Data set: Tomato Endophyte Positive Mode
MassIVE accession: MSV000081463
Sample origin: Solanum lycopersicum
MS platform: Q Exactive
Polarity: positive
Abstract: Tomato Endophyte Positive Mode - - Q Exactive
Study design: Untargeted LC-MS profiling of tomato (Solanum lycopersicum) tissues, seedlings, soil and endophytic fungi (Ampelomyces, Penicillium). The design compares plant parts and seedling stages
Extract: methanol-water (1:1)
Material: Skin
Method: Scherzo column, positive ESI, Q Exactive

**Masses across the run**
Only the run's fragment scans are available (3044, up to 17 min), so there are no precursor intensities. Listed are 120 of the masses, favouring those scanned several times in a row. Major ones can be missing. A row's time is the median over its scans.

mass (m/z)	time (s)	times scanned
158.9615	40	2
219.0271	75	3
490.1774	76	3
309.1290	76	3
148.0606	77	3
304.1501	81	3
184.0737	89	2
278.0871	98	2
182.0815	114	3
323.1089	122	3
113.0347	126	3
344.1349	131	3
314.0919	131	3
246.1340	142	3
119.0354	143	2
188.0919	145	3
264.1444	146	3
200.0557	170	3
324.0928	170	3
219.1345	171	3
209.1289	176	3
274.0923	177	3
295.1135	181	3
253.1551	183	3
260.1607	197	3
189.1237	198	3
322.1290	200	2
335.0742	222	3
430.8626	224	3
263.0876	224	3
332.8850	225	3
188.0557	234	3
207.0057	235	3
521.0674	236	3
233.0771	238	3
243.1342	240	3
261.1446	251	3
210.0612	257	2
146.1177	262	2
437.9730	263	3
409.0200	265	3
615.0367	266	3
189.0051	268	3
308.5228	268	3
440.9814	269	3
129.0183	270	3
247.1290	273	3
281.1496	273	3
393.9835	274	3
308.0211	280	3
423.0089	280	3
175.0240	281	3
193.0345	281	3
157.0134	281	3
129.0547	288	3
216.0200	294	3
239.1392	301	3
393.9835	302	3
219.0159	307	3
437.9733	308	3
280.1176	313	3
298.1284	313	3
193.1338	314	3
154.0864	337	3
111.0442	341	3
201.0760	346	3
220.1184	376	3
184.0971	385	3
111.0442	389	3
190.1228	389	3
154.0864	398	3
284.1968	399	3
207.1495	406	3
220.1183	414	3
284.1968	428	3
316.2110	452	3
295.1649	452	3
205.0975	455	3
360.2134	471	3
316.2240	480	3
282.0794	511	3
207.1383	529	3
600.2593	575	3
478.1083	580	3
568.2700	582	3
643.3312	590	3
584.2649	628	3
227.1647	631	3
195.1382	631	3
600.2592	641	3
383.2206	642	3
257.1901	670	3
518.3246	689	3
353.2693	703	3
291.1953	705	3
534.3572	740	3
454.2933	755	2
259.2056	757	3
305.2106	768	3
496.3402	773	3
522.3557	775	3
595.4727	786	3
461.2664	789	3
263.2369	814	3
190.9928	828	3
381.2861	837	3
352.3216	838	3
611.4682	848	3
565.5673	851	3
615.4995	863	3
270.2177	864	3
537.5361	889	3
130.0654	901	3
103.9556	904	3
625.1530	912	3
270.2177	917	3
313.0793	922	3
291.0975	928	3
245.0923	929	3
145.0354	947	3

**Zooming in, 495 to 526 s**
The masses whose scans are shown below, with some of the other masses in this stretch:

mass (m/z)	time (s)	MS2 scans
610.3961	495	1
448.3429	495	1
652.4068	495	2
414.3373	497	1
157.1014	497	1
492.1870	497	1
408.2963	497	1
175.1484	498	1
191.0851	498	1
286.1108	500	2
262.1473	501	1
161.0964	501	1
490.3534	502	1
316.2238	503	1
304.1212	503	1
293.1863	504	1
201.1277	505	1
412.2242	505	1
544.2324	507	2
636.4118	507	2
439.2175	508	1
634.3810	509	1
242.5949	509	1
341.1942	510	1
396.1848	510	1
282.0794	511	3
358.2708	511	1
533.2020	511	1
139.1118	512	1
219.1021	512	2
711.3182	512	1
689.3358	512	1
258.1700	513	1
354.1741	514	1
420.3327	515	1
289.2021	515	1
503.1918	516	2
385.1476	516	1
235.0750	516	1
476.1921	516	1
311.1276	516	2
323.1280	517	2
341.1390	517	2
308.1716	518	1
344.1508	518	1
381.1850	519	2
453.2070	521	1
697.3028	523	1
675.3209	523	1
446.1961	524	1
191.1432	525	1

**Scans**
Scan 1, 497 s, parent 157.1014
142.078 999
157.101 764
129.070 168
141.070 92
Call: Composition C12H13+; not identified further. Confidence 1.00.
Fragment ions:
- 157.101: precursor
- 142.078: C11H10+•
- 141.070: C11H9+ (loss of CH4)
- 129.070: C10H9+ (loss of C2H4)

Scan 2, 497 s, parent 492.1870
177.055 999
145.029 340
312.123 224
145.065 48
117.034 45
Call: Composition C24H30NO10+; not identified further. Confidence 1.00.
Fragment ions:
- 312.123: C18H18NO4+ (loss of C6H12O6)
- 177.055: C10H9O3+
- 145.065: C10H9O+
- 145.029: C9H5O2+
- 117.034: C8H5O+

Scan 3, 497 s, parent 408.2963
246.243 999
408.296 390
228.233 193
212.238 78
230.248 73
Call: C20H42NO7+; most likely C20H41NO7 as [M+H]+. No structure assigned. Confidence 0.91.
Fragment ions:
- 408.296: precursor
- 246.243: C14H32NO2+ (loss of C6H10O5)
- 230.248: C14H32NO+ (loss of C6H10O6)
- 228.233: C14H30NO+ (loss of C6H12O6)
- 212.238: C14H30N+ (loss of C6H12O7)

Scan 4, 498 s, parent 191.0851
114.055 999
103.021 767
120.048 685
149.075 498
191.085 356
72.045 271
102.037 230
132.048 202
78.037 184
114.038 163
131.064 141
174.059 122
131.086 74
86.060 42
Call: C7H15N2O2S+; most likely C7H14N2O2S as [M+H]+. No structure assigned. Confidence 0.90.
Fragment ions:
- 191.085: precursor
- 174.059: C7H12NO2S+ (loss of NH3)
- 149.075: C5H13N2OS+ (loss of C2H2O)
- 132.048: C5H10NOS+ (loss of C2H5NO)
- 131.064: C5H11N2S+ (loss of C2H4O2)
- 120.048: C4H10NOS+ (loss of C3H5NO)
- 114.055: C5H8NO2+ (loss of C2H7NS)
- 114.038: C5H8NS+ (loss of C2H7NO2)
- 103.021: C4H7OS+ (loss of C3H8N2O)
- 102.037: C4H8NS+ (loss of C3H7NO2)
- 86.060: C4H8NO+ (loss of C3H7NOS)
- 78.037: C2H8NS+ (loss of C5H7NO2)
- 72.045: C3H6NO+ (loss of C4H9NOS)
Possible structures for C7H14N2O2S [M+H]+ (probability):
- 38% S-[2-(3-aminopropanoylamino)ethyl] ethanethioate, CC(=O)SCCNC(=O)CCN
- 4% CC(=O)NCCC(=O)SCCN (in silico)
- 58% something else

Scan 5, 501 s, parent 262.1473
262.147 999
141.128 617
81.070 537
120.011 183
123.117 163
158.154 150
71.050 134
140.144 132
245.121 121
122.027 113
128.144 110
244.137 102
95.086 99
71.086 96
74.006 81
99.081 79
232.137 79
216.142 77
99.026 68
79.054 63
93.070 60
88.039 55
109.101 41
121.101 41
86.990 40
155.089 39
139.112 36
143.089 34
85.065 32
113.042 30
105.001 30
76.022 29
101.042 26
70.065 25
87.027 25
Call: Ion formula probably C12H24NO3S+. Confidence 0.76.
Fragment ions:
- 262.147: precursor
- 245.121: C12H21O3S+ (loss of NH3)
- 244.137: C12H22NO2S+ (loss of H2O)
- 232.137: C11H22NO2S+ (loss of CH2O)
- 216.142: C11H22NOS+ (loss of CH2O2)
- 158.154: C9H20NO+ (loss of C3H4O2S)
- 155.089: C9H15S+ (loss of C3H9NO3)
- 143.089: C8H15S+ (loss of C4H9NO3)
- 141.128: C9H17O+ (loss of C3H7NO2S)
- 140.144: C9H18N+ (loss of C3H6O3S)
- 139.112: C9H15O+ (loss of C3H9NO2S)
- 128.144: C8H18N+ (loss of C4H6O3S)
- 123.117: C9H15+ (loss of C3H9NO3S)
- 122.027: C3H8NO2S+ (loss of C9H16O)
- 121.101: C9H13+
- 120.011: C3H6NO2S+ (loss of C9H18O)
- 113.042: C6H9S+ (loss of C6H15NO3)
- 109.101: C8H13+ (loss of C4H11NO3S)
- 105.001: C3H5O2S+ (loss of C9H19NO)
- 101.042: C5H9S+ (loss of C7H15NO3)
- 99.081: C6H11O+ (loss of C6H13NO2S)
- 99.026: C5H7S+ (loss of C7H17NO3)
- 95.086: C7H11+ (loss of C5H13NO3S)
- 93.070: C7H9+
- 88.039: C3H6NO2+ (loss of C9H18OS)
- 87.027: C4H7S+ (loss of C8H17NO3)
- 86.990: C3H3OS+ (loss of C9H21NO2)
- 85.065: C5H9O+ (loss of C7H15NO2S)
- 81.070: C6H9+ (loss of C6H15NO3S)
- 79.054: C6H7+
- 76.022: C2H6NS+ (loss of C10H18O3)
- 74.006: C2H4NS+ (loss of C10H20O3)
- 71.086: C5H11+ (loss of C7H13NO3S)
- 71.050: C4H7O+ (loss of C8H17NO2S)
- 70.065: C4H8N+ (loss of C8H16O3S)
Possible structures for C12H23NO3S [M+H]+ (probability):
- 6% CCCCCC(O)C=CCNC(CS)C(=O)O
- 5% O=C(O)C1CSC(CCCCCCCCO)N1 (in silico)
- 89% something else

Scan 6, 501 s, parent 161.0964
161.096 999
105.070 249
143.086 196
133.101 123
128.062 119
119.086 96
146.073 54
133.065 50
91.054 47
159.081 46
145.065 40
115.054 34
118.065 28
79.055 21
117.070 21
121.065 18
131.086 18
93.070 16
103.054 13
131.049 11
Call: Composition C11H13O+; not identified further. Confidence 1.00.
Fragment ions:
- 161.096: precursor
- 146.073: C10H10O+•
- 145.065: C10H9O+ (loss of CH4)
- 143.086: C11H11+ (loss of H2O)
- 133.101: C10H13+ (loss of CO)
- 133.065: C9H9O+ (loss of C2H4)
- 131.086: C10H11+ (loss of CH2O)
- 131.049: C9H7O+ (loss of C2H6)
- 128.062: C10H8+•
- 121.065: C8H9O+ (loss of C3H4)
- 119.086: C9H11+ (loss of C2H2O)
- 117.070: C9H9+ (loss of C2H4O)
- 115.054: C9H7+ (loss of C2H6O)
- 105.070: C8H9+ (loss of C3H4O)
- 103.054: C8H7+ (loss of C3H6O)
- 93.070: C7H9+ (loss of C4H4O)
- 91.054: C7H7+ (loss of C4H6O)
- 79.055: C6H7+ (loss of C5H6O)

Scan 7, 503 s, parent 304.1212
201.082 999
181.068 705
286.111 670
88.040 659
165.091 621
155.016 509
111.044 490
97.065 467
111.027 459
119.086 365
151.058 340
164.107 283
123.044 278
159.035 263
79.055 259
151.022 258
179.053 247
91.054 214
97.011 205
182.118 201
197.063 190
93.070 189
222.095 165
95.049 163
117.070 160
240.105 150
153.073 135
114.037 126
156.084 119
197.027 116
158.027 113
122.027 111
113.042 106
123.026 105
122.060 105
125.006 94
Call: Composition C13H22NO5S+; not identified further. Confidence 0.99.
Fragment ions:
- 286.111: C13H20NO4S+ (loss of H2O)
- 240.105: C12H18NO2S+ (loss of CH2O2 + H2O)
- 222.095: C12H16NOS+
- 197.063: C10H13O2S+ (loss of C3H9NO3)
- 182.118: C10H16NO2+ (loss of C3H6O3S)
- 181.068: C10H13OS+ (loss of C3H9NO4)
- 179.053: C10H11OS+
- 165.091: C10H13O2+ (loss of C3H9NO3S)
- 164.107: C10H14NO+ (loss of C3H8O4S)
- 158.027: C6H8NO2S+ (loss of C7H14O3)
- 156.084: C8H14NS+ (loss of C5H8O5)
- 155.016: C7H7O2S+ (loss of C6H15NO3)
- 153.073: C9H13S+ (loss of C4H9NO5)
- 151.058: C9H11S+ (loss of C4H11NO5)
- 151.022: C8H7OS+
- 125.006: C6H5OS+ (loss of C7H17NO4)
- 123.044: C7H7O2+ (loss of C6H15NO3S)
- 123.026: C7H7S+ (loss of C6H15NO5)
- 122.060: C7H8NO+ (loss of C6H14O4S)
- 122.027: C3H8NO2S+ (loss of C10H14O3)
- 119.086: C9H11+ (loss of C4H11NO5S)
- 117.070: C9H9+
- 114.037: C5H8NS+ (loss of C8H14O5)
- 113.042: C6H9S+ (loss of C7H13NO5)
- 111.044: C6H7O2+ (loss of C7H15NO3S)
- 111.027: C6H7S+ (loss of C7H15NO5)
- 97.065: C6H9O+
- 97.011: C5H5S+
- 95.049: C6H7O+
- 93.070: C7H9+
- 91.054: C7H7+
- 88.040: C3H6NO2+
- 79.055: C6H7+

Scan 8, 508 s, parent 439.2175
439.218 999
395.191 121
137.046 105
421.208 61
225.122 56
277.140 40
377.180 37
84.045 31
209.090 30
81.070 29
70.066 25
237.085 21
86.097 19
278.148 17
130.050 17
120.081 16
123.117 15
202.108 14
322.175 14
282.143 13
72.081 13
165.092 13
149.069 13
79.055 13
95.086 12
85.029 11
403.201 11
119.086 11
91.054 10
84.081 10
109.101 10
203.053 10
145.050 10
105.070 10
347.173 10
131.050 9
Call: Ion formula probably C18H32N4NaO7+. Confidence 0.53.
Fragment ions:
- 439.218: precursor
- 421.208: C18H30N4NaO6+ (loss of H2O)
- 395.191: C16H28N4NaO6+ (loss of C2H4O)
- 377.180: C16H26N4NaO5+ (loss of C2H6O2)
- 347.173: C17H23N4O4+
- 322.175: C14H25N3NaO4+ (loss of C4H7NO3)
- 282.143: C11H21N3NaO4+ (loss of C7H11NO3)
- 278.148: C12H21N3NaO3+ (loss of C6H11NO4)
- 237.085: C9H14N2NaO4+
- 225.122: C9H18N2NaO3+
- 209.090: C8H14N2NaO3+
- 203.053: C6H12NaO6+
- 202.108: C9H16NO4+
- 165.092: C10H13O2+
- 149.069: C6H10N2NaO+
- 137.046: C5H5N4O+
- 131.050: C9H7O+
- 130.050: C5H8NO3+
- 123.117: C9H15+
- 120.081: C8H10N+
- 119.086: C9H11+
- 109.101: C8H13+
- 105.070: C8H9+
- 95.086: C7H11+
- 91.054: C7H7+
- 86.097: C5H12N+
- 85.029: C4H5O2+
- 84.081: C5H10N+
- 84.045: C4H6NO+
- 81.070: C6H9+
- 79.055: C6H7+
- 72.081: C4H10N+
- 70.066: C4H8N+

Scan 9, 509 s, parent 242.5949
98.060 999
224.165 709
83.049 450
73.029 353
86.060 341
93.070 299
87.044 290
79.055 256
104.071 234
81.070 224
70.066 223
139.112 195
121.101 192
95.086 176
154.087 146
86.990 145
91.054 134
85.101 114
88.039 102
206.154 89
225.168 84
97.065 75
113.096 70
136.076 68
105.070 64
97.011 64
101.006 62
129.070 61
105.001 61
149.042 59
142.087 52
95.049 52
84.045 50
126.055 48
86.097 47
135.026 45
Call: No annotation.

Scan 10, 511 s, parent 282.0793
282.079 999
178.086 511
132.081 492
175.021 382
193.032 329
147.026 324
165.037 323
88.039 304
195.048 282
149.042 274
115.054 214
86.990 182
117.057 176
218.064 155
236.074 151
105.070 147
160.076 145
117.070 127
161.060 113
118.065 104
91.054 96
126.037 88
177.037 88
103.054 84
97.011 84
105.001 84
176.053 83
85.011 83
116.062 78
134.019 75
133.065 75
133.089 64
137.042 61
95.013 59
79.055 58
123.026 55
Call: Ion formula probably C13H16NO4S+. Confidence 0.78.
Fragment ions:
- 282.079: precursor
- 236.074: C12H14NO2S+ (loss of CH2O2)
- 218.064: C12H12NOS+ (loss of CH2O2 + H2O)
- 195.048: C10H11O2S+ (loss of C3H5NO2)
- 193.032: C10H9O2S+ (loss of C3H7NO2)
- 178.086: C10H12NO2+ (loss of C3H4O2S)
- 177.037: C10H9OS+ (loss of C3H7NO3)
- 176.053: C10H10NS+ (loss of C3H6O4)
- 175.021: C10H7OS+ (loss of C3H9NO3)
- 165.037: C9H9OS+ (loss of C4H7NO3)
- 161.060: C10H9O2+ (loss of C3H7NO2S)
- 160.076: C10H10NO+ (loss of C3H6O3S)
- 149.042: C9H9S+ (loss of C4H7NO4)
- 147.026: C9H7S+ (loss of C4H9NO4)
- 137.042: C8H9S+ (loss of C5H7NO4)
- 134.019: C8H6S+•
- 133.089: C9H11N+•
- 133.065: C9H9O+ (loss of C4H7NO3S)
- 132.081: C9H10N+ (loss of C4H6O4S)
- 126.037: C6H8NS+ (loss of C7H8O4)
- 123.026: C7H7S+ (loss of C6H9NO4)
- 118.065: C8H8N+ (loss of C5H8O4S)
- 117.070: C9H9+ (loss of C4H7NO4S)
- 117.057: C8H7N+•
- 116.062: C9H8+•
- 115.054: C9H7+ (loss of C4H9NO4S)
- 105.070: C8H9+ (loss of C5H7NO4S)
- 105.001: C3H5O2S+ (loss of C10H11NO2)
- 103.054: C8H7+ (loss of C5H9NO4S)
- 97.011: C5H5S+ (loss of C8H11NO4)
- 95.013: C5H3O2+ (loss of C8H13NO2S)
- 91.054: C7H7+ (loss of C6H9NO4S)
- 88.039: C3H6NO2+ (loss of C10H10O2S)
- 86.990: C3H3OS+ (loss of C10H13NO3)
- 85.011: C4H5S+ (loss of C9H11NO4)
- 79.055: C6H7+

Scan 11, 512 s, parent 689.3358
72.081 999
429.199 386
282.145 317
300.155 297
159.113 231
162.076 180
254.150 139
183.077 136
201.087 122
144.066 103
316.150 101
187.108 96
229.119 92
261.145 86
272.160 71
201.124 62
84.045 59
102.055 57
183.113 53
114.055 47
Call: C29H49N6O13+; most likely C29H48N6O13 as [M+H]+. No structure assigned. Confidence 0.92.
Fragment ions:
- 316.150: C13H22N3O6+
- 300.155: C13H22N3O5+
- 282.145: C13H20N3O4+
- 272.160: C12H22N3O4+
- 254.150: C12H20N3O3+
- 229.119: C10H17N2O4+
- 201.124: C9H17N2O3+
- 201.087: C8H13N2O4+
- 187.108: C8H15N2O3+
- 183.113: C9H15N2O2+
- 183.077: C8H11N2O3+
- 162.076: C6H12NO4+
- 159.113: C7H15N2O2+
- 144.066: C6H10NO3+
- 114.055: C5H8NO2+
- 102.055: C4H8NO2+
- 84.045: C4H6NO+
- 72.081: C4H10N+

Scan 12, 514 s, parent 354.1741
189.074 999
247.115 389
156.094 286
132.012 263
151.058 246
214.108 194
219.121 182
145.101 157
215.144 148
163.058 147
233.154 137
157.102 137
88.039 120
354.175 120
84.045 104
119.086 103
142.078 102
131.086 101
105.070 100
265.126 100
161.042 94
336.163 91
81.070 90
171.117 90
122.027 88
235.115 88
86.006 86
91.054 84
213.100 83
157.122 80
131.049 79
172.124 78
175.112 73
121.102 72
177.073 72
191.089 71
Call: Ion formula probably C18H28NO4S+. Confidence 0.80.
Fragment ions:
- 354.175: precursor
- 336.163: C18H26NO3S+ (loss of H2O)
- 265.126: C15H21O2S+ (loss of C3H7NO2)
- 247.115: C15H19OS+ (loss of C3H9NO3)
- 235.115: C14H19OS+ (loss of C4H9NO3)
- 233.154: C15H21O2+ (loss of C3H7NO2S)
- 219.121: C14H19S+ (loss of C4H9NO4)
- 215.144: C15H19O+ (loss of C3H9NO3S)
- 214.108: C10H16NO4+ (loss of C8H12S)
- 191.089: C12H15S+ (loss of C6H13NO4)
- 189.074: C12H13S+ (loss of C6H15NO4)
- 177.073: C11H13S+ (loss of C7H15NO4)
- 175.112: C12H15O+ (loss of C6H13NO3S)
- 171.117: C13H15+ (loss of C5H13NO4S)
- 163.058: C10H11S+ (loss of C8H17NO4)
- 161.042: C10H9S+ (loss of C8H19NO4)
- 157.122: C9H17O2+ (loss of C9H11NO2S)
- 157.102: C12H13+ (loss of C6H15NO4S)
- 156.094: C12H12+•
- 151.058: C9H11S+
- 145.101: C11H13+
- 142.078: C11H10+•
- 132.012: C4H6NO2S+
- 131.086: C10H11+
- 131.049: C9H7O+
- 122.027: C3H8NO2S+
- 121.102: C9H13+
- 119.086: C9H11+
- 105.070: C8H9+
- 91.054: C7H7+
- 88.039: C3H6NO2+
- 86.006: C3H4NS+
- 84.045: C4H6NO+
- 81.070: C6H9+

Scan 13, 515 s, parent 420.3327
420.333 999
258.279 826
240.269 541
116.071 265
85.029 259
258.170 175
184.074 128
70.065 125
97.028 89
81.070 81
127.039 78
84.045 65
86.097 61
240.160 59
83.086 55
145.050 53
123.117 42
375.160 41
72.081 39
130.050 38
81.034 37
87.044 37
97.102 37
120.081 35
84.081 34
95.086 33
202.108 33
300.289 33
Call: Precursor loses C6H10O5 to 258.279, C6H12O6 to 240.269. Tentative formulas, best first: C22H46NO6+ 0.55. Under C22H46NO6+: assigned product ions: 300.289 C18H38NO2+, 258.279 C16H36NO+, 240.269 C16H34N+, 202.108 C9H16NO4+, 145.050 C6H9O4+, 127.039 C6H7O3+, 123.117 C9H15+, 97.102 C7H13+, 97.028 C5H5O2+, 95.086 C7H11+, 87.044 C4H7O2+, 85.029 C4H5O2+, 83.086 C6H11+, 81.070 C6H9+, 81.034 C5H5O+.

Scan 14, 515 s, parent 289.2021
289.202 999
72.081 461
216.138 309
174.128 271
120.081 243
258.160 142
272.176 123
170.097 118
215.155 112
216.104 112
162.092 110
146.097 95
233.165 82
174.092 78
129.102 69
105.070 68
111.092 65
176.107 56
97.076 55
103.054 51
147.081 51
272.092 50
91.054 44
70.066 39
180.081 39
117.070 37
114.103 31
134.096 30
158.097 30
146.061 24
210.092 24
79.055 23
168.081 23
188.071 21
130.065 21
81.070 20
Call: Best formula C16H24N4O as [M+H]+; not identified further.
Fragment ions:
- 289.202: precursor
- 272.176: C16H22N3O+ (loss of NH3)
- 258.160: C15H20N3O+ (loss of CH5N)
- 233.165: C14H21N2O+ (loss of C2H4N2)
- 216.138: C14H18NO+ (loss of C2H7N3)
- 215.155: C14H19N2+ (loss of C2H6N2O)
- 176.107: C11H14NO+ (loss of C5H11N3)
- 174.128: C12H16N+ (loss of C4H9N3O)
- 174.092: C11H12NO+ (loss of C5H13N3)
- 170.097: C12H12N+ (loss of C4H13N3O)
- 162.092: C10H12NO+ (loss of C6H13N3)
- 158.097: C11H12N+ (loss of C5H13N3O)
- 147.081: C10H11O+ (loss of C6H14N4)
- 146.097: C10H12N+ (loss of C6H13N3O)
- 146.061: C9H8NO+ (loss of C7H17N3)
- 134.096: C9H12N+ (loss of C7H13N3O)
- 130.065: C9H8N+ (loss of C7H17N3O)
- 129.102: C6H13N2O+ (loss of C10H12N2)
- 120.081: C8H10N+ (loss of C8H15N3O)
- 117.070: C9H9+ (loss of C7H16N4O)
- 114.103: C5H12N3+ (loss of C11H13NO)
- 111.092: C6H11N2+ (loss of C10H14N2O)
- 105.070: C8H9+ (loss of C8H16N4O)
- 103.054: C8H7+ (loss of C8H18N4O)
- 97.076: C5H9N2+ (loss of C11H16N2O)
- 91.054: C7H7+ (loss of C9H18N4O)
- 81.070: C6H9+
- 79.055: C6H7+
- 72.081: C4H10N+
- 70.066: C4H8N+

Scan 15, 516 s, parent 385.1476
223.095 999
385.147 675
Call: C16H26NaO9+; most likely C16H26O9 as [M+Na]+. No structure assigned. Confidence 0.91.
Fragment ions:
- 385.147: precursor
- 223.095: C10H16NaO4+ (loss of C6H10O5)

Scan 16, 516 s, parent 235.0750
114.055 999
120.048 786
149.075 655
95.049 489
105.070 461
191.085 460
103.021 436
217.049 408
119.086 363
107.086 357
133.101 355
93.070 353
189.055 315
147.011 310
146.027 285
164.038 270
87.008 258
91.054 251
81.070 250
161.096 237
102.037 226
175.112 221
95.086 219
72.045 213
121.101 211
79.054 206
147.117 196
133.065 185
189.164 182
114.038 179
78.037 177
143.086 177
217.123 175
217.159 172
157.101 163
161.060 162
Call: C8H15N2O4S+; most likely C8H14N2O4S as [M+H]+. No structure assigned. This scan alone may not settle the call. Confidence 0.83.
Fragment ions:
- 191.085: C7H15N2O2S+ (loss of CO2)
- 164.038: C5H10NO3S+ (loss of C3H5NO)
- 149.075: C5H13N2OS+ (loss of C3H2O3)
- 147.011: C5H7O3S+ (loss of C3H8N2O)
- 146.027: C5H8NO2S+ (loss of C3H7NO2)
- 120.048: C4H10NOS+ (loss of C4H5NO3)
- 114.055: C5H8NO2+ (loss of C3H7NO2S)
- 114.038: C5H8NS+ (loss of C3H7NO4)
- 107.086: C8H11+ (loss of H4N2O4S)
- 105.070: C8H9+
- 103.021: C4H7OS+ (loss of C4H8N2O3)
- 102.037: C4H8NS+ (loss of C4H7NO4)
- 95.086: C7H11+ (loss of CH4N2O4S)
- 95.049: C6H7O+ (loss of C2H8N2O3S)
- 93.070: C7H9+ (loss of CH6N2O4S)
- 91.054: C7H7+
- 87.008: C3H3O3+ (loss of C5H12N2OS)
- 81.070: C6H9+ (loss of C2H6N2O4S)
- 79.054: C6H7+ (loss of C2H8N2O4S)
- 78.037: C2H8NS+ (loss of C6H7NO4)
- 72.045: C3H6NO+ (loss of C5H9NO3S)
Possible structures for C8H14N2O4S [M+H]+ (probability):
- 12% NCCC(=O)NCCSC(=O)CC(=O)O (in silico)
- 88% something else

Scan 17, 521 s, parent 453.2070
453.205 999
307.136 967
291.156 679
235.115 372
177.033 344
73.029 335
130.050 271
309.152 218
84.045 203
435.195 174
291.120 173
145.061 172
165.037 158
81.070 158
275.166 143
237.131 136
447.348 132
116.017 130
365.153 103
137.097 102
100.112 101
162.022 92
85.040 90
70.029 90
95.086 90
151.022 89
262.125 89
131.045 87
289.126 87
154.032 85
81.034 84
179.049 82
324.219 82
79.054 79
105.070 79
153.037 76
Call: Precursor loses C6H10O5 to 291.156. Fragments with one fitting formula: 145.061 C5H9N2O3+, 137.097 C9H13O+, 130.050 C5H8NO3+, 105.070 C8H9+, 100.112 C6H14N+, 95.086 C7H11+, 85.040 C3H5N2O+, 84.045 C4H6NO+, 81.070 C6H9+, 81.034 C5H5O+, 79.054 C6H7+, 73.029 C3H5O2+, 70.029 C3H4NO+. Commonly read as 84.045 (glutamate or glutamine fragment), though other structures fit. Tentative formulas, best first: C22H33N2O6S+ 0.23.

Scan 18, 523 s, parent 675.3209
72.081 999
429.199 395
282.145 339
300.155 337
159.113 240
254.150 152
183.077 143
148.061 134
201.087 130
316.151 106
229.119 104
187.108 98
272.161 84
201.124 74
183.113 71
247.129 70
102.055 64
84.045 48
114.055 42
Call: C28H47N6O13+; most likely C28H46N6O13 as [M+H]+. No structure assigned. Confidence 0.91.
Fragment ions:
- 316.151: C13H22N3O6+
- 300.155: C13H22N3O5+
- 282.145: C13H20N3O4+
- 272.161: C12H22N3O4+
- 254.150: C12H20N3O3+
- 247.129: C10H19N2O5+
- 229.119: C10H17N2O4+
- 201.124: C9H17N2O3+
- 201.087: C8H13N2O4+
- 187.108: C8H15N2O3+
- 183.113: C9H15N2O2+
- 183.077: C8H11N2O3+
- 159.113: C7H15N2O2+
- 148.061: C5H10NO4+
- 114.055: C5H8NO2+
- 102.055: C4H8NO2+
- 84.045: C4H6NO+
- 72.081: C4H10N+
Possible structures for C28H46N6O13 [M+H]+ (probability):
- 15% CC(=O)NC(C)C(=O)NC(CO)C(=O)NC(C(=O)NC(CCC(=O)O)C(=O)NC(C(=O)NC(CCC(=O)O)C(=O)O)C(C)C)C(C)C (in silico)
- 85% something else

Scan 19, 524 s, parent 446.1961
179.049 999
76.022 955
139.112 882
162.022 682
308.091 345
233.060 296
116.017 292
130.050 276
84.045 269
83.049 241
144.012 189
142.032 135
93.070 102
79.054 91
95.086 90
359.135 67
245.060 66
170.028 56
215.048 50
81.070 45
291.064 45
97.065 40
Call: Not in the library, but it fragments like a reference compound (CC(C)=CCCC(C)=CCNC(CCC(=O)NC(CS)C(=O)NCC(=O)O)C(=O)O) offset by +1.9793 = +O -CH2. Likely C19H31N3O7S, observed as [M+H]+. The link is tentative.
Fragment ions:
- 308.091: C10H18N3O6S+ (loss of C9H14O)
- 291.064: C10H15N2O6S+ (loss of C9H17NO)
- 170.028: C7H8NO2S+
- 162.022: C5H8NO3S+
- 144.012: C5H6NO2S+
- 142.032: C6H8NOS+
- 139.112: C9H15O+
- 130.050: C5H8NO3+
- 116.017: C4H6NOS+
- 97.065: C6H9O+
- 95.086: C7H11+
- 84.045: C4H6NO+
- 83.049: C5H7O+
- 81.070: C6H9+
- 79.054: C6H7+
- 76.022: C2H6NS+

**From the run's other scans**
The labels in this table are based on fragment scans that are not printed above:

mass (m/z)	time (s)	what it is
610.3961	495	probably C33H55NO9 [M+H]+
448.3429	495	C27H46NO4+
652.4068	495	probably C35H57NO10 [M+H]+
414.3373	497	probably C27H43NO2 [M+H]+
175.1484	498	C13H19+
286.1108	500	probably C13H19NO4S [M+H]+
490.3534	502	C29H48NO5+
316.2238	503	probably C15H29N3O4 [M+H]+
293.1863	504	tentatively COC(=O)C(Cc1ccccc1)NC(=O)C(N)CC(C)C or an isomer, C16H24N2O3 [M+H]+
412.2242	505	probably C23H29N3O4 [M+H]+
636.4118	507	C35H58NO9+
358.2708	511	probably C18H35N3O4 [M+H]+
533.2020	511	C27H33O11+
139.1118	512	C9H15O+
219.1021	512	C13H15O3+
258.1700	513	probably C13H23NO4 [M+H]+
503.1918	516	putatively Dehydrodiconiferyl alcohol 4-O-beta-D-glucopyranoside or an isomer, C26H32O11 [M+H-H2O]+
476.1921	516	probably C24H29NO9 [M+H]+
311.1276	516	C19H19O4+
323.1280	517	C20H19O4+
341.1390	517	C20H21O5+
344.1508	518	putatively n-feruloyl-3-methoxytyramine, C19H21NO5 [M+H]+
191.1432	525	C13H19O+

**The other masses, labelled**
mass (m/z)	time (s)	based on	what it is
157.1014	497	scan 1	C12H13+
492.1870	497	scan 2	C24H30NO10+
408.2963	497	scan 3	probably C20H41NO7 [M+H]+
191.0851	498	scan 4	probably C7H14N2O2S [M+H]+
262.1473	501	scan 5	tentatively C12H24NO3S+
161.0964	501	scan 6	C11H13O+
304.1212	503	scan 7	C13H22NO5S+
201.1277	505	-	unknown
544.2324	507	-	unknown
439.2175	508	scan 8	tentatively C18H32N4NaO7+
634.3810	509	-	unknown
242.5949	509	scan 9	unknown
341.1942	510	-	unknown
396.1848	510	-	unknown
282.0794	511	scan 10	tentatively C13H16NO4S+
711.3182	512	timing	probably [M+Na]+ of the molecule that gives 689.3358 (C29H48N6O13)
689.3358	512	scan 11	probably C29H48N6O13 [M+H]+
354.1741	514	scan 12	tentatively C18H28NO4S+
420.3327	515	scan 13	unknown
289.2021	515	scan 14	probably C16H24N4O [M+H]+
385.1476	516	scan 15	probably C16H26O9 [M+Na]+
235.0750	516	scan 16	probably C8H14N2O4S [M+H]+
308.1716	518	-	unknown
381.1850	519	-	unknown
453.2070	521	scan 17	unknown
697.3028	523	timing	probably [M+Na]+ of the molecule that gives 675.3209 (C28H46N6O13)
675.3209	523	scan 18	probably C28H46N6O13 [M+H]+
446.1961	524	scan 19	probably C19H31N3O7S [M+H]+

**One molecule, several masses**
- At 512 s, 2 masses probably come from one molecule, C29H48N6O13: 689.3358 [M+H]+ and 711.3182 [M+Na]+.
- At 523 s, 2 masses probably come from one molecule, C28H46N6O13: 675.3209 [M+H]+ and 697.3028 [M+Na]+.